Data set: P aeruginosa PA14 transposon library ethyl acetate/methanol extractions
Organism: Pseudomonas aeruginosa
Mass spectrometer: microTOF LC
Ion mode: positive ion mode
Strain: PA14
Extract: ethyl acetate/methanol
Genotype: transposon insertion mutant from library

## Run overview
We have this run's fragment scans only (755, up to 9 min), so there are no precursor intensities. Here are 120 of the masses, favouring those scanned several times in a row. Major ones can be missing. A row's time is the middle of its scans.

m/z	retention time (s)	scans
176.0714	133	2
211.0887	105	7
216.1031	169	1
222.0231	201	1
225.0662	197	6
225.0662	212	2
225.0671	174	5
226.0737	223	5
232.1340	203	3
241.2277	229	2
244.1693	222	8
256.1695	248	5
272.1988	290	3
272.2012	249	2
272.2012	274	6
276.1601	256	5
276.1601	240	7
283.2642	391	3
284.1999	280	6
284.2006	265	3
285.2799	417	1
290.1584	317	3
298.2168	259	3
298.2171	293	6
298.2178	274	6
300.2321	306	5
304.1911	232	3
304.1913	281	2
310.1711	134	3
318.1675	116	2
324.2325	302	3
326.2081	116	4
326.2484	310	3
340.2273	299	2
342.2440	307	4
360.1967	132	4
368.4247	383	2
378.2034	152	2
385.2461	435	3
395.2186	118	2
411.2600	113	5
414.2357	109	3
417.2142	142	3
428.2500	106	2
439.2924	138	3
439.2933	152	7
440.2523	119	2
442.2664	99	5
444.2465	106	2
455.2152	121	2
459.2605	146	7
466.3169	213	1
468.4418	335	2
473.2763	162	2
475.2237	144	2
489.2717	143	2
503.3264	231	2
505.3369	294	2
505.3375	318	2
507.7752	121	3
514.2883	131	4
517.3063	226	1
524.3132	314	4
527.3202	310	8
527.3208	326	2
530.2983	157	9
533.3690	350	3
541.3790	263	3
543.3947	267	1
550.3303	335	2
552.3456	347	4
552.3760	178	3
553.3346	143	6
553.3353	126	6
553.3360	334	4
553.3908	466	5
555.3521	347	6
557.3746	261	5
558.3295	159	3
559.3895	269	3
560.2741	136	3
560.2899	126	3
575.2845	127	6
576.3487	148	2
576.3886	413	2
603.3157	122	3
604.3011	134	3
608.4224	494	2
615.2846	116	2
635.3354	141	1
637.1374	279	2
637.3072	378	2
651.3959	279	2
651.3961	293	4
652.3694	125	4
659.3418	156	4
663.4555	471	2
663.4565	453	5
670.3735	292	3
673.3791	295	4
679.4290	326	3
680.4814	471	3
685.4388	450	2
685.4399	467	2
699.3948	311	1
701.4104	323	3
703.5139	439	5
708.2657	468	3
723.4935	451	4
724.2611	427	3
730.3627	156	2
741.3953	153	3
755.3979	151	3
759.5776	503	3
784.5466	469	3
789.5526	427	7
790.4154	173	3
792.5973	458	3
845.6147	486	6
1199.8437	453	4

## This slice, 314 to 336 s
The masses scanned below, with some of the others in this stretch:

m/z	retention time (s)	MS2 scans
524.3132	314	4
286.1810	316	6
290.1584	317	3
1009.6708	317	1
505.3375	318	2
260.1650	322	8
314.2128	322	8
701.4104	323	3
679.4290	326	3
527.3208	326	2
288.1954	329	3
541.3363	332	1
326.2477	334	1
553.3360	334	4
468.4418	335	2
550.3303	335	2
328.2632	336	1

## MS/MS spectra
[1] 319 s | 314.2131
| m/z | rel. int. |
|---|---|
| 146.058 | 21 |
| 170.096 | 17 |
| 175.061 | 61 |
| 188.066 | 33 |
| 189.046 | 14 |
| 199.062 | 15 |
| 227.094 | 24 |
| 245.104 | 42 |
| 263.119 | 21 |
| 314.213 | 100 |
Tentative composition C20H28NO2+. A better scan would help confirm this.

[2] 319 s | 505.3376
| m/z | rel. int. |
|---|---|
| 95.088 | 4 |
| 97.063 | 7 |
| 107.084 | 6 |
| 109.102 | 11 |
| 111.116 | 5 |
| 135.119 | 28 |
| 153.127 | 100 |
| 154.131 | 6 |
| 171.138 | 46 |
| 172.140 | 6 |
Fragments: 171.138 C10H19O2+, 153.127 C10H17O+, 109.102 C8H13+, 97.063 C6H9O+. Likely Rha-C10-C10, CCCCCCCC(CC(=O)O)OC(=O)CC(CCCCCCC)OC1OC(C)C(O)C(O)C1O or a close isomer (C26H48O9, [M+H]+). Class: Fatty Acyls.

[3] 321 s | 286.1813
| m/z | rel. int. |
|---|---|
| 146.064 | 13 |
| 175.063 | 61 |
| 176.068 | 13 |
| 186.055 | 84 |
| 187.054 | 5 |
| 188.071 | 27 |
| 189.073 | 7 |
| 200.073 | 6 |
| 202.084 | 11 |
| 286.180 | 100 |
Likely calcium adduct ion: CaC15H29NNa+.

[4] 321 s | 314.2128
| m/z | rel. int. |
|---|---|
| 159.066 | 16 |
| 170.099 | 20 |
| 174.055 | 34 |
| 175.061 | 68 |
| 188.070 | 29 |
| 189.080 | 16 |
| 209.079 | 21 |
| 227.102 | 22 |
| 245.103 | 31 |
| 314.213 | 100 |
Tentative composition C20H28NO2+.

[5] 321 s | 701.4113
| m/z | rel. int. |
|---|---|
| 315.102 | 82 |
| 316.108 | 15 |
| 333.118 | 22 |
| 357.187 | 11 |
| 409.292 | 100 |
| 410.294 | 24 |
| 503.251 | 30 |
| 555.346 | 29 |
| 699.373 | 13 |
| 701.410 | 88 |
Losses from the precursor: C6H10O4 to 555.346. [M+Na]+ of C34H62O13; a weak lead is CCCCCCCCCC(CC(=O)O)OC(=O)CC(CCCCCCC)OC1OC(C)C(O)C(O)C1OC1OC(C)C(O)C(O)C1O or something close to it. Class: Fatty Acyls.
Candidates for C34H62O13 [M+Na]+, with the chance of each:
CCCCCCCCCC(CC(=O)O)OC(=O)CC(CCCCCCC)OC1OC(C)C(O)C(O)C1OC1OC(C)C(O)C(O)C1O: 38%
other: 62%

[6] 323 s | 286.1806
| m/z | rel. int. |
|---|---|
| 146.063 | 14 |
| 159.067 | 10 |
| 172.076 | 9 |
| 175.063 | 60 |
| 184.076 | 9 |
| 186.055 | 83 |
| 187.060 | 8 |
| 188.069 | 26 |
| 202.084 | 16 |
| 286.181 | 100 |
Likely calcium adduct ion: CaC15H29NNa+.

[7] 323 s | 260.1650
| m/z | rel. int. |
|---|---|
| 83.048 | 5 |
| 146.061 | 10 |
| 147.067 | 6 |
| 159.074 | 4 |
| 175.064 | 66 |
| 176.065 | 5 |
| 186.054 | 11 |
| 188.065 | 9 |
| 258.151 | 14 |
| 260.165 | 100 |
C16H22NO2+; most likely C16H21NO2 as [M+H]+. No structure assigned.
Candidates for C16H21NO2 [M+H]+, with the chance of each:
2-heptyl-3-hydroxy-4(1H)-Quinolone, CCCCCCCc1nc2ccccc2c(O)c1O: 25%
other: 75%

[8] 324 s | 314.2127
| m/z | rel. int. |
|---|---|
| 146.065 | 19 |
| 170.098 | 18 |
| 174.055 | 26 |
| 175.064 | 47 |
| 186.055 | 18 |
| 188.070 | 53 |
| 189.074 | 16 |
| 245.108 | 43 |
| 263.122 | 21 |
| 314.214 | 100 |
Peaks explained: 188.070 C11H10NO2+, 174.055 C10H8NO2+. Tentative composition C20H28NO2+.

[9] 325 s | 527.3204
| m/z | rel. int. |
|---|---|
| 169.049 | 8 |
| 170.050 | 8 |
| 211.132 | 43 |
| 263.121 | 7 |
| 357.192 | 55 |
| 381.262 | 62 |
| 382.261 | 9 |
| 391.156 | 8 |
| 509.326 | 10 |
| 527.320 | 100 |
Losses from the precursor: C6H10O4 to 381.262. [M+Na]+ of C26H48O9; a weak lead is Rha-C10-C10, CCCCCCCC(CC(=O)O)OC(=O)CC(CCCCCCC)OC1OC(C)C(O)C(O)C1O or something close to it. A better scan would help confirm this.

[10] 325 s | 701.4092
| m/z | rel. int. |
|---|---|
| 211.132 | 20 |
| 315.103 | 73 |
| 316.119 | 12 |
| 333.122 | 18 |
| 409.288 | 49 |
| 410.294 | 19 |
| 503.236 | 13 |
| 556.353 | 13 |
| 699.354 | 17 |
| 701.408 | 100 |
Tentative composition C34H62NaO13+.
Candidates for C34H62O13 [M+Na]+, with the chance of each:
CCCCCCCCCC(CC(=O)O)OC(=O)CC(CCCCCCC)OC1OC(C)C(O)C(O)C1OC1OC(C)C(O)C(O)C1O: 9%
CCCCCCCCC(CC(=O)O)OC(=O)CC(CCCCCCCC)OC1OC(C)C(O)C(O)C1OC1OC(C)C(O)C(O)C1O: 5%
CCCCCCCC(C)(CC(=O)O)OC(=O)CC(C)(CCCCCCC)OC1OC(C)C(O)C(O)C1OC1OC(C)C(O)C(O)C1O: 5%
CCCCCCCCCC(CC(=O)OC(CCCCCCC)CC(=O)O)OC1OC(C)C(O)C(O)C1OC1OC(C)C(O)C(O)C1O: 4%
CCCCCCCC(CC(=O)OCC)OC(=O)CC(CCCCCCC)OC1OC(C)C(O)C(O)C1OC1OC(C)C(O)C(O)C1O (in silico): 4%
other: 73%

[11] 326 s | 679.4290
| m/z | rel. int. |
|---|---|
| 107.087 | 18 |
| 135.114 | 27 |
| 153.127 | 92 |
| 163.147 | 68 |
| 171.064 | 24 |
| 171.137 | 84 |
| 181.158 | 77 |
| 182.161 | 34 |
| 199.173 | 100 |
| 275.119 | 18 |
Appears at about the same time as scan 5, and together they fit one molecule, C34H62O13, as [M+Na]+ there and [M+H]+ here. The ion is then C34H63O13+.
Candidates for C34H62O13 [M+H]+, with the chance of each:
CCCCCCCCCC(CC(=O)O)OC(=O)CC(CCCCCCC)OC1OC(C)C(O)C(O)C1OC1OC(C)C(O)C(O)C1O: 24%
CCCCCCCCCC(CC(=O)OC(CCCCCCC)CC(=O)O)OC1OC(C)C(O)C(O)C1OC1OC(C)C(O)C(O)C1O: 13%
CCCCCCCCCC(CC(=O)O)OC(=O)CC(CCCCCCC)OC1OC(C)C(O)C(OC2OC(C)C(O)C(O)C2O)C1O: 3%
other: 60%

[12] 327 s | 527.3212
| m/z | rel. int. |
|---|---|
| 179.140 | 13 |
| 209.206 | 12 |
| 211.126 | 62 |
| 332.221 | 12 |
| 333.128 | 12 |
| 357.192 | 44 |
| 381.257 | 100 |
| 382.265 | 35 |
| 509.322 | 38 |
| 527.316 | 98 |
Losses from the precursor: C6H10O4 to 381.257. [M+Na]+ of C26H48O9; a weak lead is Rha-C10-C10, CCCCCCCC(CC(=O)O)OC(=O)CC(CCCCCCC)OC1OC(C)C(O)C(O)C1O or something close to it. Class: Fatty Acyls. A better scan would help confirm this.

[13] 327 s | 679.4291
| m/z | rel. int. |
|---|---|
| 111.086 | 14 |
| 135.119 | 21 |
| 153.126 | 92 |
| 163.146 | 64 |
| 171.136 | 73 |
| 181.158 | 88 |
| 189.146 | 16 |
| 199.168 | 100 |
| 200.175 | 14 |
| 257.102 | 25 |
Comes out with scan 5, and together they fit one molecule, C34H62O13, as [M+Na]+ there and [M+H]+ here. From this scan alone: [M+H]+ of C34H62O13; a weak lead is CCCCCCCCCC(CC(=O)OC(CCCCCCC)CC(=O)O)OC1OC(C)C(O)C(O)C1OC1OC(C)C(O)C(O)C1O or something close to it. Class: Fatty Acyls. A better scan would help confirm this.
Candidates for C34H62O13 [M+H]+, with the chance of each:
CCCCCCCCCC(CC(=O)OC(CCCCCCC)CC(=O)O)OC1OC(C)C(O)C(O)C1OC1OC(C)C(O)C(O)C1O: 16%
CCCCCCCCCC(CC(=O)O)OC(=O)CC(CCCCCCC)OC1OC(C)C(O)C(O)C1OC1OC(C)C(O)C(O)C1O: 12%
other: 72%

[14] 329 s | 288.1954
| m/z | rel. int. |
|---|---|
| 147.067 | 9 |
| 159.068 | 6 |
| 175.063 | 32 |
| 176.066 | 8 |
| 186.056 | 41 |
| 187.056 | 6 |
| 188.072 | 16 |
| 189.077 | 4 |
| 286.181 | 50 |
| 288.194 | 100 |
Composition C18H26NO2+; not identified further.

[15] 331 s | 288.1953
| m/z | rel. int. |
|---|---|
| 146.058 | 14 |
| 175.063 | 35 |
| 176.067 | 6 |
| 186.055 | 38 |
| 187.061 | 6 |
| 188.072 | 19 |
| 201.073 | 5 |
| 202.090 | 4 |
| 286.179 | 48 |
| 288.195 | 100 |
Fragment formulas: 188.072 C11H10NO2+, 146.058 C9H8NO+. Composition C18H26NO2+; not identified further.

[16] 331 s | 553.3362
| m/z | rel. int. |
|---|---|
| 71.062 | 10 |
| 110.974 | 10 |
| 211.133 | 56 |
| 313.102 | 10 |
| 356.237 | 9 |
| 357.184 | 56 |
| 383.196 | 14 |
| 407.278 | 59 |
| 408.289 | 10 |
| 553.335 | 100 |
Losses from the precursor: C6H10O4 to 407.278. C28H50NaO9+; most likely C28H50O9 as [M+Na]+. No structure assigned. Class: Fatty Acyls. A better scan would help confirm this.
Candidates for C28H50O9 [M+Na]+, with the chance of each:
CCCCCCC=CCC(CC(=O)OC(CCCCCCC)CC(=O)O)OC1OC(C)C(O)C(O)C1O: 18%
CCCCCCCC=CC(CC(=O)O)OC(=O)CC(CCCCCCC)OC1OC(C)C(O)C(O)C1O (in silico): 6%
other: 76%

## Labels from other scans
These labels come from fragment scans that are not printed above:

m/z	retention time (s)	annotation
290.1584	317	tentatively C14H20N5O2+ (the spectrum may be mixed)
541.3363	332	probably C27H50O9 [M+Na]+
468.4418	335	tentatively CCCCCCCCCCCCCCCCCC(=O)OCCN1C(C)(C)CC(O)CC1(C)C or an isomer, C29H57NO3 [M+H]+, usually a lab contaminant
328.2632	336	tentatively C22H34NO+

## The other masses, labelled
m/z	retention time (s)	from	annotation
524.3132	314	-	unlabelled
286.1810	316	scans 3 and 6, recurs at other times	probably a calcium adduct ion (perhaps background, or a peak's tail)
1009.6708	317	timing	probably [2M+H]+ of the molecule that gives 505.3375 (likely Rha-C10-C10 or an isomer)
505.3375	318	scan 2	likely Rha-C10-C10 or an isomer, C26H48O9 [M+H]+
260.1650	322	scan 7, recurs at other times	probably C16H21NO2 [M+H]+ (perhaps background, or a peak's tail)
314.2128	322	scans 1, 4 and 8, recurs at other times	tentatively C20H28NO2+ (perhaps background, or a peak's tail)
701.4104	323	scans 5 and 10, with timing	tentatively CCCCCCCCCC(CC(=O)O)OC(=O)CC(CCCCCCC)OC1OC(C)C(O)C(O)C1OC1OC(C)C(O)C(O)C1O or an isomer, C34H62O13 [M+Na]+, though it may just be [M+Na]+ of the molecule that gives 679.4290 (C34H62O13)
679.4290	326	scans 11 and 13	tentatively CCCCCCCCCC(CC(=O)OC(CCCCCCC)CC(=O)O)OC1OC(C)C(O)C(O)C1OC1OC(C)C(O)C(O)C1O or an isomer, C34H62O13 [M+H]+
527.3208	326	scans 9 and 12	tentatively Rha-C10-C10 or an isomer, C26H48O9 [M+Na]+
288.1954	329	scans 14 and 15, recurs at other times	probably C18H26NO2+ (perhaps background, or a peak's tail)
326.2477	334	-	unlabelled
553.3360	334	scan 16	probably C28H50O9 [M+Na]+
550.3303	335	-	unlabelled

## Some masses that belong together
- At 318 s, 2 masses probably come from one molecule, likely Rha-C10-C10 or an isomer (C26H48O9): 505.3375 [M+H]+ and 1009.6708 [2M+H]+.